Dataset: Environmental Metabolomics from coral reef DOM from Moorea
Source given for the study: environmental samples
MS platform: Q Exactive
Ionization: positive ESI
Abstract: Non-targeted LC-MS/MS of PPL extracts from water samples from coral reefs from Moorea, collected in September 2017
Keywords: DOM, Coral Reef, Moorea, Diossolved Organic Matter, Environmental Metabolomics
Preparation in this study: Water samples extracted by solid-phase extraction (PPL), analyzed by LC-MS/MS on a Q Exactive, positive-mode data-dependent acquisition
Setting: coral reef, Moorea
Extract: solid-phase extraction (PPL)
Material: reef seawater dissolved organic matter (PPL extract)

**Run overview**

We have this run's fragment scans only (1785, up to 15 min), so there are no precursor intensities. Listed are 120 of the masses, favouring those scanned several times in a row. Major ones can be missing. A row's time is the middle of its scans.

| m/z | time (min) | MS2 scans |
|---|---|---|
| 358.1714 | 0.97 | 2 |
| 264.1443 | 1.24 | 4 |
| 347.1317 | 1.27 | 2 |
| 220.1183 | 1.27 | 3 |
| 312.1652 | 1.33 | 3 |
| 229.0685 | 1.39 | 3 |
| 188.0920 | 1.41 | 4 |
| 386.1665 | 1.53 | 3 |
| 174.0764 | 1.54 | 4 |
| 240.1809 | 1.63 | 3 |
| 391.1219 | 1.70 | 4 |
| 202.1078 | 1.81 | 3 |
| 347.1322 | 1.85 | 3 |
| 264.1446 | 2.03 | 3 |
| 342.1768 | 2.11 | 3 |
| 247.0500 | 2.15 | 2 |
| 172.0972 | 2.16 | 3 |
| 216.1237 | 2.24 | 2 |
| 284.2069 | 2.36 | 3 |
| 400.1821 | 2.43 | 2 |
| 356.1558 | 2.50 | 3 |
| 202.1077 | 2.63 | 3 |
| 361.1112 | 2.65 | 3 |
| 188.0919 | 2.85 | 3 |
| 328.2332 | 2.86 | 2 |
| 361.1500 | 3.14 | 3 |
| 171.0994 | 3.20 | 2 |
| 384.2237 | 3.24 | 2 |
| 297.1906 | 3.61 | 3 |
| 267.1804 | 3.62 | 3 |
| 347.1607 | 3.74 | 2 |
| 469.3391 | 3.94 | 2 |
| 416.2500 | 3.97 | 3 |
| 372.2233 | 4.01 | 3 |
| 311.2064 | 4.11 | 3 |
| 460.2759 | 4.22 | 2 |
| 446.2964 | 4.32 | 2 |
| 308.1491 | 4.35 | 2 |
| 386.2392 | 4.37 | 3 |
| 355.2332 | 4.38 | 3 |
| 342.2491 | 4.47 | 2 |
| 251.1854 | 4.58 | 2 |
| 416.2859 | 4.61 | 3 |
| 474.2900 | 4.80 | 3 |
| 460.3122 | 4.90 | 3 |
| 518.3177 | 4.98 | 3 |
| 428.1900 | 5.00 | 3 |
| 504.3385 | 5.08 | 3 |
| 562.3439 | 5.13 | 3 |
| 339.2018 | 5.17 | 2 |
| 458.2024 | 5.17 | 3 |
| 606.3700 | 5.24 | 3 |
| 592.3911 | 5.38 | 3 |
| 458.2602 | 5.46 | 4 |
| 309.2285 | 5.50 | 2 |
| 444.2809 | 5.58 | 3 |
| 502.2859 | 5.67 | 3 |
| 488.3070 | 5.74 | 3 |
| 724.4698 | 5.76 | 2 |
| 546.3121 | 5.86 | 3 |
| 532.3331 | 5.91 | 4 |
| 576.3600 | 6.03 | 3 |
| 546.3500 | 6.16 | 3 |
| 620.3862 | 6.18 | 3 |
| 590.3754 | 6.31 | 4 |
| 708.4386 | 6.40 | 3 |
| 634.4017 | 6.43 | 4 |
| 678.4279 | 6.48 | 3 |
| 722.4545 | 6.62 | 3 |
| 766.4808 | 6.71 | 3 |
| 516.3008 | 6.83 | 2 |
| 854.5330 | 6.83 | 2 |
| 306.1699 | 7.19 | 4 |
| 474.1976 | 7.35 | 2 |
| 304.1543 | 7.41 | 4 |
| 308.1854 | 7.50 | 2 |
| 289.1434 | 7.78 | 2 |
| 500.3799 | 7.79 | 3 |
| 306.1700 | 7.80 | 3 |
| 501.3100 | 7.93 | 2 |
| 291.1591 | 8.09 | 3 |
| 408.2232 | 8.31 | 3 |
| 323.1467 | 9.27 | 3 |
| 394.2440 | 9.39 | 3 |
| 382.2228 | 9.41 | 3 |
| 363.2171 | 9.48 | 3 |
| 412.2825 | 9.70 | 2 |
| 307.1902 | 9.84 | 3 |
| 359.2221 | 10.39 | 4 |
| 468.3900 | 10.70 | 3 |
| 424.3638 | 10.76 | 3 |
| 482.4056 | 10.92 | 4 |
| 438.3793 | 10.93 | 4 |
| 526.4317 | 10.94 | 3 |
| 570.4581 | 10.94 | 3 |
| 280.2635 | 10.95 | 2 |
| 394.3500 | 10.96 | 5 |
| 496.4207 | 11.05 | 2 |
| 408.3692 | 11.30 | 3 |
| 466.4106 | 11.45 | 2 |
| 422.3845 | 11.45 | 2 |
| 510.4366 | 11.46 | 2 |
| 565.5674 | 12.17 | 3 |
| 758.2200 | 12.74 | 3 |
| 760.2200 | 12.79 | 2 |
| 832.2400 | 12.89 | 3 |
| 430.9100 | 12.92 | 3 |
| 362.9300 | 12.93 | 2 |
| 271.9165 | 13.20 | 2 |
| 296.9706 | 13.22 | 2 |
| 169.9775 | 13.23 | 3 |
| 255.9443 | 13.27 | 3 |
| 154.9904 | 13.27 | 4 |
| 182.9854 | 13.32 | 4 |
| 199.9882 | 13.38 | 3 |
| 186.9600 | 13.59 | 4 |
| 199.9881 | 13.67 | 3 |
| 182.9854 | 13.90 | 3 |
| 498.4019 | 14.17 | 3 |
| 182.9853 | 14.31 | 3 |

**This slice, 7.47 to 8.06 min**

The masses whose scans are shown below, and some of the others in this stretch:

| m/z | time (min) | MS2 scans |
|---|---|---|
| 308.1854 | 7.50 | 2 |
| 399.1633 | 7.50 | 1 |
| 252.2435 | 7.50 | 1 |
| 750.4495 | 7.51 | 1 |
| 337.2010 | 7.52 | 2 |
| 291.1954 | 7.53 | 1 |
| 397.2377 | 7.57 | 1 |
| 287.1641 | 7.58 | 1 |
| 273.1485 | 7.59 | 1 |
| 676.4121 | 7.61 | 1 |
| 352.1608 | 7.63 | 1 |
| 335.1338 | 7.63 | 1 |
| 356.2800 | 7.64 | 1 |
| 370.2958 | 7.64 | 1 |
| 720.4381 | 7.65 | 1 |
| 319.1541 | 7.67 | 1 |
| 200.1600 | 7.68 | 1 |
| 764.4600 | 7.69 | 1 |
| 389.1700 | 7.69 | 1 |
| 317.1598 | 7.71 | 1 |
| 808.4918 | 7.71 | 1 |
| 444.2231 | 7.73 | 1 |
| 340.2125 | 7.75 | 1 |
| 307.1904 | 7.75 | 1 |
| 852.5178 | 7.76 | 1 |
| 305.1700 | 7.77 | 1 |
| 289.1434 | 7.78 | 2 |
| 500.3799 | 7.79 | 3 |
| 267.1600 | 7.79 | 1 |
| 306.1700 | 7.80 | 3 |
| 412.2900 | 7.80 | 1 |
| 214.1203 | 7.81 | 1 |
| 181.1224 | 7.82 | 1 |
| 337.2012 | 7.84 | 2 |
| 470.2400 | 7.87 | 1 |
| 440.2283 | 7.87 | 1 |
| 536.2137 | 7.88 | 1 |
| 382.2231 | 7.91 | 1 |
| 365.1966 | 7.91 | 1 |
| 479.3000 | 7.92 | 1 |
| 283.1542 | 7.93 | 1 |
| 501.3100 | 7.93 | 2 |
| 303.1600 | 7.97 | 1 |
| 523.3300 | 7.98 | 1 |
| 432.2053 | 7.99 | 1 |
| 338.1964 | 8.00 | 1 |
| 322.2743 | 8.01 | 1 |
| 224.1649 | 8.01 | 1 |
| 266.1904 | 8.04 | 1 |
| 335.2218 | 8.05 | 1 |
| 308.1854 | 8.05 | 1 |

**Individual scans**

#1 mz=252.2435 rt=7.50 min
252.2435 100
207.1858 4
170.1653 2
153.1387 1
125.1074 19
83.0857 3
Tentatively 2,3-dicyclohexyl-1,1-dimethylguanidine, CN(C)C(=NC1CCCCC1)NC1CCCCC1 (C15H29N3, [M+H]+). Estimated probability 0.51. Likely class: Organonitrogen compounds.
Assigned peaks: m/z 83.0857 C6H11+ (loss of C9H19N3) | m/z 125.1074 C7H13N2+ (loss of C8H17N) | m/z 153.1387 C9H17N2+ (loss of C6H13N) | m/z 170.1653 C9H20N3+ (loss of C6H10) | m/z 207.1858 C13H23N2+ (loss of C2H7N) | m/z 252.2435 C15H30N3+ (precursor)
Chance of each structure for C15H29N3 [M+H]+: 2,3-dicyclohexyl-1,1-dimethylguanidine, CN(C)C(=NC1CCCCC1)NC1CCCCC1: 51% | none of these: 49%

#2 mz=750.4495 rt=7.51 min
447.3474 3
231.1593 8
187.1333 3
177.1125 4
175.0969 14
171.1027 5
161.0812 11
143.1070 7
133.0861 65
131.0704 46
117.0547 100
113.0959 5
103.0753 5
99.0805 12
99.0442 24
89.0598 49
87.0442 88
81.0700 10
Likely formula C33H64O17 ([M+NH4]+, ion C33H68NO17+). Estimated probability 0.99. Likely class: Carboxylic acids and derivatives.
Assigned peaks: m/z 81.0700 C6H9+ | m/z 87.0442 C4H7O2+ | m/z 89.0598 C4H9O2+ | m/z 99.0442 C5H7O2+ | m/z 99.0805 C6H11O+ | m/z 103.0753 C5H11O2+ | m/z 113.0959 C7H13O+ | m/z 117.0547 C5H9O3+ | m/z 131.0704 C6H11O3+ | m/z 133.0861 C6H13O3+ | m/z 143.1070 C8H15O2+ | m/z 161.0812 C7H13O4+ | m/z 171.1027 C9H15O3+ | m/z 175.0969 C8H15O4+ | m/z 177.1125 C8H17O4+ | m/z 231.1593 C12H23O4+
Chance of each structure for C33H64O17 [M+NH4]+: COC(=O)COCCOCCOCCOCCOCCOCCOCCOCCOCCOCCOCCOCCOCC(=O)OC(C)(C)C: 4% | CC(C)(C)OC(=O)COCCOCCOCCOCCOCCOCCOCCOCCOCCOCCOCCOCCOCCC(=O)O: 4% | CCOC(=O)CCOCCOCCOCCOCCOCCOCCOCCOCCOCCOCCOCCOCCOCCC(=O)OC: 4% | none of these: 88%

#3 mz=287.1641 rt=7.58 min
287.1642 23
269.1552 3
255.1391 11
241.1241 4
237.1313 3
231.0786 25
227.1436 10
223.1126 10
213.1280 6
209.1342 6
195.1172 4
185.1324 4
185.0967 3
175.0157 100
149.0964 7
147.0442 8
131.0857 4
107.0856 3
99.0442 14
Ion formula probably C18H23O3+. Some main peaks are unassigned, so the spectrum may be mixed.

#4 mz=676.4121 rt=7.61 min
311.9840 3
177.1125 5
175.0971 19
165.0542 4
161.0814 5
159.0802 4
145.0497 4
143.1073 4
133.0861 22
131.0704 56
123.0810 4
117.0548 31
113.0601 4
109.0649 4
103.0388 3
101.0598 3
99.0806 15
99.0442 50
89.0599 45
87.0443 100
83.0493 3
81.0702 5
Ion formula probably C30H62NO15+. The call may need more than this one scan. Estimated probability 0.58.
Assigned peaks: m/z 81.0702 C6H9+ | m/z 87.0443 C4H7O2+ | m/z 89.0599 C4H9O2+ | m/z 99.0442 C5H7O2+ | m/z 99.0806 C6H11O+ | m/z 109.0649 C7H9O+ | m/z 117.0548 C5H9O3+ | m/z 131.0704 C6H11O3+ | m/z 133.0861 C6H13O3+ | m/z 161.0814 C7H13O4+ | m/z 175.0971 C8H15O4+ | m/z 177.1125 C8H17O4+

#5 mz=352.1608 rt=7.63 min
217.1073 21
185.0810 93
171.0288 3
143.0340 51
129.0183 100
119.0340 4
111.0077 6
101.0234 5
[M+NH4]+ of C14H22O9; a weak lead is CCCCOC(=O)COC(=O)CC(O)(CC(=O)OC)C(=O)OC or something close to it. Estimated probability 0.53. Likely class: Carboxylic acids and derivatives.
Assigned peaks: m/z 101.0234 C4H5O3+ | m/z 111.0077 C5H3O3+ | m/z 119.0340 C4H7O4+ | m/z 129.0183 C5H5O4+ | m/z 143.0340 C6H7O4+ | m/z 185.0810 C9H13O4+ (loss of C5H13NO5) | m/z 217.1073 C10H17O5+ (loss of C4H9NO4)

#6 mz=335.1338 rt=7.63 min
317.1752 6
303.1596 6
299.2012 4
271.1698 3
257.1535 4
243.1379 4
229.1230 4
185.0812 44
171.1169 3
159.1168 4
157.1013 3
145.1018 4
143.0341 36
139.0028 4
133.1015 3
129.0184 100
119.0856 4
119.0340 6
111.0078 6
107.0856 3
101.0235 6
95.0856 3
Appears at about the same time as scan 5, and the two masses fit one molecule, C14H22O9, as [M+NH4]+ there and [M+H]+ here. So this ion is probably C14H23O9+.
Assigned peaks: m/z 101.0235 C4H5O3+ | m/z 111.0078 C5H3O3+ | m/z 119.0340 C4H7O4+ | m/z 129.0184 C5H5O4+ | m/z 143.0341 C6H7O4+ (loss of C8H16O5) | m/z 185.0812 C9H13O4+ (loss of C5H10O5)
Chance of each structure for C14H22O9 [M+H]+: CCCCOC(=O)COC(=O)CC(O)(CC(=O)OC)C(=O)OC: 10% | none of these: 90%

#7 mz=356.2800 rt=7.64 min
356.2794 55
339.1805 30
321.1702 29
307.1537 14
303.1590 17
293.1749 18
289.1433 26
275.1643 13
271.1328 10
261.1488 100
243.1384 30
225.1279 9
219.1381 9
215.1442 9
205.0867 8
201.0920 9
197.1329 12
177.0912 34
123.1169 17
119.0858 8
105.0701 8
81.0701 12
Ion formula C20H38NO4+; adduct and structure open. A better scan would help confirm this. Some main peaks are unassigned, so the spectrum may be mixed.

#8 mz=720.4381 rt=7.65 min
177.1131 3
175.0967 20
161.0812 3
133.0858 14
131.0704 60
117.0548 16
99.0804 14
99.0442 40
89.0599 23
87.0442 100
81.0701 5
Ion formula probably C32H66NO16+. The call may need more than this one scan. Estimated probability 0.57.
Assigned peaks: m/z 81.0701 C6H9+ | m/z 87.0442 C4H7O2+ | m/z 89.0599 C4H9O2+ | m/z 99.0442 C5H7O2+ | m/z 99.0804 C6H11O+ | m/z 117.0548 C5H9O3+ | m/z 131.0704 C6H11O3+ | m/z 133.0858 C6H13O3+ | m/z 175.0967 C8H15O4+

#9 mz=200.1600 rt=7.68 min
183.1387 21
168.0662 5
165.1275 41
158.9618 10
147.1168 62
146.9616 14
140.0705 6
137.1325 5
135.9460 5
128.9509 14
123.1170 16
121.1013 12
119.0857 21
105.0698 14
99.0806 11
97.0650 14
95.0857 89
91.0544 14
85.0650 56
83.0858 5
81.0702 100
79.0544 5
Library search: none. No confident formula.

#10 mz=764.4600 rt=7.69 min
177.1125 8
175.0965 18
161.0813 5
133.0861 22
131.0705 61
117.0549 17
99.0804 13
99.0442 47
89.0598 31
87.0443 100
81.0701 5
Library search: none. No confident formula. Fragments with one fitting formula: 161.0813 C7H13O4+, 133.0861 C6H13O3+, 131.0705 C6H11O3+, 117.0549 C5H9O3+, 99.0804 C6H11O+, 99.0442 C5H7O2+, 89.0598 C4H9O2+, 87.0443 C4H7O2+, 81.0701 C6H9+.

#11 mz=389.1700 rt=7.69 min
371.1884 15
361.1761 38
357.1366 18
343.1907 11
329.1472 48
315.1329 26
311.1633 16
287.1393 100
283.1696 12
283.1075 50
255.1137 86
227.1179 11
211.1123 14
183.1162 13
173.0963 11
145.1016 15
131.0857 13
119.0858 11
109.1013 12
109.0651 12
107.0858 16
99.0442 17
Likely formula C20H24N2O6 ([M+H]+, ion C20H25N2O6+). A better scan would help confirm this. Estimated probability 0.79.
Assigned peaks: m/z 99.0442 C5H7O2+ | m/z 107.0858 C8H11+ | m/z 109.0651 C7H9O+ | m/z 109.1013 C8H13+ | m/z 119.0858 C9H11+ | m/z 131.0857 C10H11+ | m/z 145.1016 C11H13+ | m/z 173.0963 C12H13O+ | m/z 183.1162 C14H15+ | m/z 211.1123 C15H15O+ (loss of C5H10N2O5) | m/z 227.1179 C14H15N2O+ (loss of C6H10O5) | m/z 255.1137 C15H15N2O2+ (loss of C5H10O4) | m/z 283.1075 C16H15N2O3+ (loss of C4H10O3) | m/z 283.1696 C19H23O2+ (loss of CH2N2O4) | m/z 287.1393 C16H19N2O3+ (loss of C4H6O3) | m/z 361.1761 C19H25N2O5+ (loss of CO)

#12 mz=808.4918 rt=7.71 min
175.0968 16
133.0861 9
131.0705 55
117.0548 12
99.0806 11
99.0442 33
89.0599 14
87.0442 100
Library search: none. No confident formula. Fragments with one fitting formula: 133.0861 C6H13O3+, 131.0705 C6H11O3+, 117.0548 C5H9O3+, 99.0806 C6H11O+, 99.0442 C5H7O2+, 89.0599 C4H9O2+, 87.0442 C4H7O2+.

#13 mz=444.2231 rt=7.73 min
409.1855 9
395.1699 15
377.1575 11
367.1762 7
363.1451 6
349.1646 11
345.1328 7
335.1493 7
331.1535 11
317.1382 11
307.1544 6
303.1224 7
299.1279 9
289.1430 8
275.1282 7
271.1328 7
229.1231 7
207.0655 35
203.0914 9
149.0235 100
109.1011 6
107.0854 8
Likely formula C21H30O9 ([M+NH4]+, ion C21H34NO9+). Estimated probability 0.82.
Assigned peaks: m/z 107.0854 C8H11+ | m/z 109.1011 C8H13+ | m/z 149.0235 C8H5O3+ | m/z 203.0914 C9H15O5+ | m/z 207.0655 C11H11O4+ | m/z 229.1231 C15H17O2+ | m/z 299.1279 C18H19O4+ | m/z 307.1544 C17H23O5+ (loss of C4H11NO4) | m/z 317.1382 C18H21O5+ | m/z 331.1535 C19H23O5+ | m/z 335.1493 C18H23O6+ | m/z 345.1328 C19H21O6+ | m/z 349.1646 C19H25O6+ | m/z 363.1451 C19H23O7+ | m/z 367.1762 C19H27O7+ (loss of C2H7NO2) | m/z 395.1699 C20H27O8+ | m/z 409.1855 C21H29O8+ (loss of H2O + NH3)

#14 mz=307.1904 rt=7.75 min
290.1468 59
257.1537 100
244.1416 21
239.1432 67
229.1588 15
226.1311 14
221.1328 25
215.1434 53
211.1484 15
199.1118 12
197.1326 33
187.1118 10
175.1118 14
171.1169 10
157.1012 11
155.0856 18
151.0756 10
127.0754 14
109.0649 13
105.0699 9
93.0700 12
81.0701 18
Ion formula C18H27O4+; adduct and structure open. A better scan would help confirm this. Estimated probability 0.96.
Assigned peaks: m/z 81.0701 C6H9+ | m/z 93.0700 C7H9+ | m/z 105.0699 C8H9+ | m/z 109.0649 C7H9O+ (loss of C11H18O3) | m/z 127.0754 C7H11O2+ (loss of C11H16O2) | m/z 151.0756 C9H11O2+ (loss of C9H16O2) | m/z 155.0856 C12H11+ | m/z 157.1012 C12H13+ (loss of C6H14O4) | m/z 171.1169 C13H15+ (loss of C5H12O4) | m/z 175.1118 C12H15O+ (loss of C6H12O3) | m/z 187.1118 C13H15O+ (loss of C5H12O3) | m/z 197.1326 C15H17+ | m/z 211.1484 C16H19+ | m/z 215.1434 C15H19O+ (loss of C3H8O3) | m/z 221.1328 C17H17+ | m/z 229.1588 C16H21O+ (loss of C2H6O3) | m/z 239.1432 C17H19O+ | m/z 257.1537 C17H21O2+

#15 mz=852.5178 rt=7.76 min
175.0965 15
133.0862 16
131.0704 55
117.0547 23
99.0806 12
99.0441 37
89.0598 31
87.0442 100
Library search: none. No confident formula. Fragments with one fitting formula: 133.0862 C6H13O3+, 131.0704 C6H11O3+, 117.0547 C5H9O3+, 99.0806 C6H11O+, 99.0441 C5H7O2+, 89.0598 C4H9O2+, 87.0442 C4H7O2+.

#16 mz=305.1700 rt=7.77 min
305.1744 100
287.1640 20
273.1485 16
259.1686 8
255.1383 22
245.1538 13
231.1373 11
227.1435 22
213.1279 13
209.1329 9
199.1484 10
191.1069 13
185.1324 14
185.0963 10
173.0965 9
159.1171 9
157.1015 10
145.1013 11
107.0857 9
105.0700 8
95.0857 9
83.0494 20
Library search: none. No confident formula. Fragments with one fitting formula: 159.1171 C12H15+, 157.1015 C12H13+, 145.1013 C11H13+, 107.0857 C8H11+, 105.0700 C8H9+, 95.0857 C7H11+, 83.0494 C5H7O+.

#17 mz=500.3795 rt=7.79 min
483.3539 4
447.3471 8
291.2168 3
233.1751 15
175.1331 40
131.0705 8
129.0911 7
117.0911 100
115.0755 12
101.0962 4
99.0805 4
[M+NH4]+ of C24H50O9, probably PPG (8), CC(O)COC(C)COC(C)COC(C)COC(C)COC(C)COC(C)COC(C)CO. Estimated probability 0.76. Likely class: Organooxygen compounds.
Assigned peaks: m/z 99.0805 C6H11O+ | m/z 101.0962 C6H13O+ | m/z 115.0755 C6H11O2+ | m/z 117.0911 C6H13O2+ | m/z 129.0911 C7H13O2+ | m/z 131.0705 C6H11O3+ | m/z 175.1331 C9H19O3+ | m/z 233.1751 C12H25O4+ | m/z 483.3539 C24H51O9+ (loss of NH3)
Chance of each structure for C24H50O9 [M+NH4]+: PPG (8), CC(O)COC(C)COC(C)COC(C)COC(C)COC(C)COC(C)COC(C)CO: 76% | OCCCOCCCOCCCOCCCOCCCOCCCOCCCOCCCO: 5% | CC(O)COC(C)COC(C)COC(C)COCC(C)OCC(C)OCC(C)OCC(C)O: 4% | none of these: 15%

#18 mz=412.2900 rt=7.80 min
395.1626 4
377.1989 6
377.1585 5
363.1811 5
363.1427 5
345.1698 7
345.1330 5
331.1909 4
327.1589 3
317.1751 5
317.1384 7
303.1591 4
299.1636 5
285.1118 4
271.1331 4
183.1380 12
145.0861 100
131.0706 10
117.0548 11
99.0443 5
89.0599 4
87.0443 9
Likely formula C19H38O8 ([M+NH4]+, ion C19H42NO8+). A better scan would help confirm this. Estimated probability 0.86.
Assigned peaks: m/z 87.0443 C4H7O2+ | m/z 99.0443 C5H7O2+ | m/z 117.0548 C5H9O3+ | m/z 131.0706 C6H11O3+ | m/z 145.0861 C7H13O3+ | m/z 183.1380 C11H19O2+

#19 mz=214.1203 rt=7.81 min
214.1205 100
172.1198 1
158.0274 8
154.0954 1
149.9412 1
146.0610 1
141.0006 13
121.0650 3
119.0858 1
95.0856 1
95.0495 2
Ion formula C12H17NNaO+; adduct and structure open. This ion alone may not settle the call.

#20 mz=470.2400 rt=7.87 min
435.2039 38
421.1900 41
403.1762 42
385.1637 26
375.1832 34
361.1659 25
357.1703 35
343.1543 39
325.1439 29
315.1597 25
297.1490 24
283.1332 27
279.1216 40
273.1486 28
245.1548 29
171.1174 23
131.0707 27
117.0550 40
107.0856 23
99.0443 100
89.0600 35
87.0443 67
Likely formula C23H32O9 ([M+NH4]+, ion C23H36NO9+). A better scan would help confirm this. Estimated probability 0.91.
Assigned peaks: m/z 87.0443 C4H7O2+ | m/z 89.0600 C4H9O2+ | m/z 99.0443 C5H7O2+ | m/z 107.0856 C8H11+ | m/z 117.0550 C5H9O3+ | m/z 131.0707 C6H11O3+ | m/z 171.1174 C13H15+ | m/z 245.1548 C16H21O2+ | m/z 273.1486 C17H21O3+ (loss of C6H15NO6) | m/z 325.1439 C20H21O4+ | m/z 343.1543 C20H23O5+ | m/z 357.1703 C21H25O5+ | m/z 361.1659 C20H25O6+ | m/z 403.1762 C22H27O7+

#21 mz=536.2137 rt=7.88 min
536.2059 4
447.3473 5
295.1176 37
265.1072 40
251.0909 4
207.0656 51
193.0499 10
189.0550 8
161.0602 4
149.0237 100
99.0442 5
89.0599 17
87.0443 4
Likely formula C26H30O11 ([M+NH4]+, ion C26H34NO11+). Estimated probability 0.99.
Assigned peaks: m/z 87.0443 C4H7O2+ | m/z 89.0599 C4H9O2+ | m/z 99.0442 C5H7O2+ | m/z 149.0237 C8H5O3+ | m/z 161.0602 C10H9O2+ | m/z 189.0550 C11H9O3+ | m/z 193.0499 C10H9O4+ | m/z 207.0656 C11H11O4+ | m/z 251.0909 C13H15O5+ | m/z 265.1072 C14H17O5+ | m/z 295.1176 C15H19O6+

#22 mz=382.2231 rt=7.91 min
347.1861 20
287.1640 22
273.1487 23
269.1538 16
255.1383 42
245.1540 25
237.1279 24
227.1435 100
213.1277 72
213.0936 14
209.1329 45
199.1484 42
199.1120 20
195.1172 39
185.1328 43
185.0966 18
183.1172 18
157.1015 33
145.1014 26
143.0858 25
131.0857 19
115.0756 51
Likely formula C20H28O6 ([M+NH4]+, ion C20H32NO6+). Estimated probability 0.98.
Assigned peaks: m/z 115.0756 C6H11O2+ | m/z 131.0857 C10H11+ | m/z 143.0858 C11H11+ | m/z 145.1014 C11H13+ | m/z 157.1015 C12H13+ | m/z 183.1172 C14H15+ | m/z 185.0966 C13H13O+ | m/z 185.1328 C14H17+ (loss of C6H15NO6) | m/z 195.1172 C15H15+ | m/z 199.1120 C14H15O+ | m/z 199.1484 C15H19+ (loss of C5H13NO6) | m/z 209.1329 C16H17+ | m/z 237.1279 C17H17O+ | m/z 245.1540 C16H21O2+ (loss of C4H11NO4) | m/z 255.1383 C17H19O2+ | m/z 269.1538 C18H21O2+ | m/z 273.1487 C17H21O3+ | m/z 287.1640 C18H23O3+ | m/z 347.1861 C20H27O5+ (loss of H2O + NH3)

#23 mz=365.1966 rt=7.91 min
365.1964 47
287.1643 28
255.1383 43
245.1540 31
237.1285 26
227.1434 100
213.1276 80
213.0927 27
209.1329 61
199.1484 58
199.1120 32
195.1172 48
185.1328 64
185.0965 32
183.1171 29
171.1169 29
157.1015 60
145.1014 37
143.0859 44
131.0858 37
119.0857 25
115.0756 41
Appears at about the same time as scan 22, and the two masses fit one molecule, C20H28O6, as [M+NH4]+ there and [M+H]+ here. The ion is then C20H29O6+.
Assigned peaks: m/z 115.0756 C6H11O2+ | m/z 119.0857 C9H11+ | m/z 131.0858 C10H11+ | m/z 143.0859 C11H11+ | m/z 145.1014 C11H13+ | m/z 157.1015 C12H13+ | m/z 171.1169 C13H15+ (loss of C7H14O6) | m/z 183.1171 C14H15+ (loss of C6H14O6) | m/z 185.0965 C13H13O+ (loss of C7H16O5) | m/z 185.1328 C14H17+ (loss of C6H12O6) | m/z 195.1172 C15H15+ | m/z 199.1120 C14H15O+ (loss of C6H14O5) | m/z 199.1484 C15H19+ (loss of C5H10O6) | m/z 213.1276 C15H17O+ (loss of C5H12O5) | m/z 227.1434 C16H19O+ (loss of C4H10O5) | m/z 237.1285 C17H17O+ | m/z 245.1540 C16H21O2+ (loss of C4H8O4) | m/z 255.1383 C17H19O2+ | m/z 287.1643 C18H23O3+ (loss of C2H6O3) | m/z 365.1964 C20H29O6+ (precursor)

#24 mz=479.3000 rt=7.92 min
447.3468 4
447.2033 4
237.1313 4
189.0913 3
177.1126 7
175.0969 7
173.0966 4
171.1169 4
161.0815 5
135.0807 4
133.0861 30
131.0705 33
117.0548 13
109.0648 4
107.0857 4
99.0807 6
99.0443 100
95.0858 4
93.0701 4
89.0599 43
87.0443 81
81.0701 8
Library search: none. Formula candidates: C27H43O7+, score 0.50. Fragments with one fitting formula: 133.0861 C6H13O3+, 131.0705 C6H11O3+, 117.0548 C5H9O3+, 99.0807 C6H11O+, 99.0443 C5H7O2+, 89.0599 C4H9O2+, 87.0443 C4H7O2+, 81.0701 C6H9+.

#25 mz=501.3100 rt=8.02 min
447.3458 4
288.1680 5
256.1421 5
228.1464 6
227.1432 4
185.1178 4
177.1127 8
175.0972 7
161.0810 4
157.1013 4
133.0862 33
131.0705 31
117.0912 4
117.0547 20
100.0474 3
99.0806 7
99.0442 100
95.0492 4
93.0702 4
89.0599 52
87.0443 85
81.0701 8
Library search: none. No confident formula. Fragments with one fitting formula: 133.0862 C6H13O3+, 131.0705 C6H11O3+, 117.0547 C5H9O3+, 99.0806 C6H11O+, 99.0442 C5H7O2+, 89.0599 C4H9O2+, 87.0443 C4H7O2+, 81.0701 C6H9+.

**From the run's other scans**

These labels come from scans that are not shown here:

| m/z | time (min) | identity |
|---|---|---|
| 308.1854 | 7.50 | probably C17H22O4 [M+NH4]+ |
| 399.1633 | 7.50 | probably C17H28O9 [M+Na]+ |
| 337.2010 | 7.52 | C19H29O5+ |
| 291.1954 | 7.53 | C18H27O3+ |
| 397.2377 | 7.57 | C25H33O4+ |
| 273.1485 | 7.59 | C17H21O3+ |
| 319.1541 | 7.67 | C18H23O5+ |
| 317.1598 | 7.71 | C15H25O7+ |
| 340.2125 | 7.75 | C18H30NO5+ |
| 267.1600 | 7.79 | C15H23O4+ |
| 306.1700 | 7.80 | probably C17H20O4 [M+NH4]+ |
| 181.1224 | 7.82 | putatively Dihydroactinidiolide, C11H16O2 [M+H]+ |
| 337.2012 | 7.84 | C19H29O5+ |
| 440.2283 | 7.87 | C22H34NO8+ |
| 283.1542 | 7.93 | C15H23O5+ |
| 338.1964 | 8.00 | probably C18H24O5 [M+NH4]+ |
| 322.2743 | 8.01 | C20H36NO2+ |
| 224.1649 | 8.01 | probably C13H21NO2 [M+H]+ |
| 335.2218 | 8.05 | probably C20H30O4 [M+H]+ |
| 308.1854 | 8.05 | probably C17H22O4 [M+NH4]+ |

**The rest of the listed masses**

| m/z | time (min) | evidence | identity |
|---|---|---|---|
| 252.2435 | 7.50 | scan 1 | tentatively 2,3-dicyclohexyl-1,1-dimethylguanidine, C15H29N3 [M+H]+, usually a lab contaminant |
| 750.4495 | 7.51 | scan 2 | probably C33H64O17 [M+NH4]+, in a PEG-type series, so probably a contaminant |
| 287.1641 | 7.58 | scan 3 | tentatively C18H23O3+ (the spectrum may be mixed) |
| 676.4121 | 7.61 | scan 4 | tentatively C30H62NO15+ |
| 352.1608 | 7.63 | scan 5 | tentatively CCCCOC(=O)COC(=O)CC(O)(CC(=O)OC)C(=O)OC or an isomer, C14H22O9 [M+NH4]+, usually a lab contaminant |
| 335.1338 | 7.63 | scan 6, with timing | probably [M+H]+ of the molecule that gives 352.1608 (tentatively CCCCOC(=O)COC(=O)CC(O)(CC(=O)OC)C(=O)OC or an isomer), usually a lab contaminant |
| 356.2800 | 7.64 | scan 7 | probably C20H38NO4+ (the spectrum may be mixed) |
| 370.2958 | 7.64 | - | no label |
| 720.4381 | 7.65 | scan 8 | tentatively C32H66NO16+ |
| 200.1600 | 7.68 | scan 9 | no label |
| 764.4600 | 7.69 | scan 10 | no label |
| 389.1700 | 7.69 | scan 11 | probably C20H24N2O6 [M+H]+ |
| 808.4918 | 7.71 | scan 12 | no label |
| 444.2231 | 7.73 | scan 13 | probably C21H30O9 [M+NH4]+ |
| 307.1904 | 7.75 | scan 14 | probably C18H27O4+ |
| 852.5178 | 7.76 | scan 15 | no label |
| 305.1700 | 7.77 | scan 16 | no label |
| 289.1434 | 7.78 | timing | probably [M+H]+ of the molecule that gives 306.1700 (C17H20O4) |
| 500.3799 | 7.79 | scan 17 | likely PPG (8), C24H50O9 [M+NH4]+, usually a lab contaminant |
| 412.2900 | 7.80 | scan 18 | probably C19H38O8 [M+NH4]+ |
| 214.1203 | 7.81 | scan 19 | probably C12H17NNaO+ |
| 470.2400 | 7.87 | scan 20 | probably C23H32O9 [M+NH4]+ |
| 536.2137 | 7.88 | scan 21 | probably C26H30O11 [M+NH4]+ |
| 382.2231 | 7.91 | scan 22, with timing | probably [M+NH4]+ of the molecule that gives 365.1966 (C20H28O6) |
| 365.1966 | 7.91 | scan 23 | probably C20H28O6 [M+H]+ |
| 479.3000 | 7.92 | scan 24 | no label |
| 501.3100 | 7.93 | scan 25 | no label |
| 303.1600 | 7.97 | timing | probably [M+H-H2O]+ of the molecule that gives 338.1964 (C18H24O5) |
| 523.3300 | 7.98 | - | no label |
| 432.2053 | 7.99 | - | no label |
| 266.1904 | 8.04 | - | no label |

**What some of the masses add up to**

- At 7.63 min, 2 masses probably come from one molecule, tentatively CCCCOC(=O)COC(=O)CC(O)(CC(=O)OC)C(=O)OC or an isomer (C14H22O9), usually a lab contaminant: 352.1608 [M+NH4]+ and 335.1338 [M+H]+.
- At 7.80 min, 2 masses probably come from one molecule, C17H20O4: 306.1700 [M+NH4]+ and 289.1434 [M+H]+.
- At 7.91 min, 2 masses probably come from one molecule, C20H28O6: 365.1966 [M+H]+ and 382.2231 [M+NH4]+.
- At 8.00 min, 2 masses probably come from one molecule, C18H24O5: 338.1964 [M+NH4]+ and 303.1600 [M+H-H2O]+.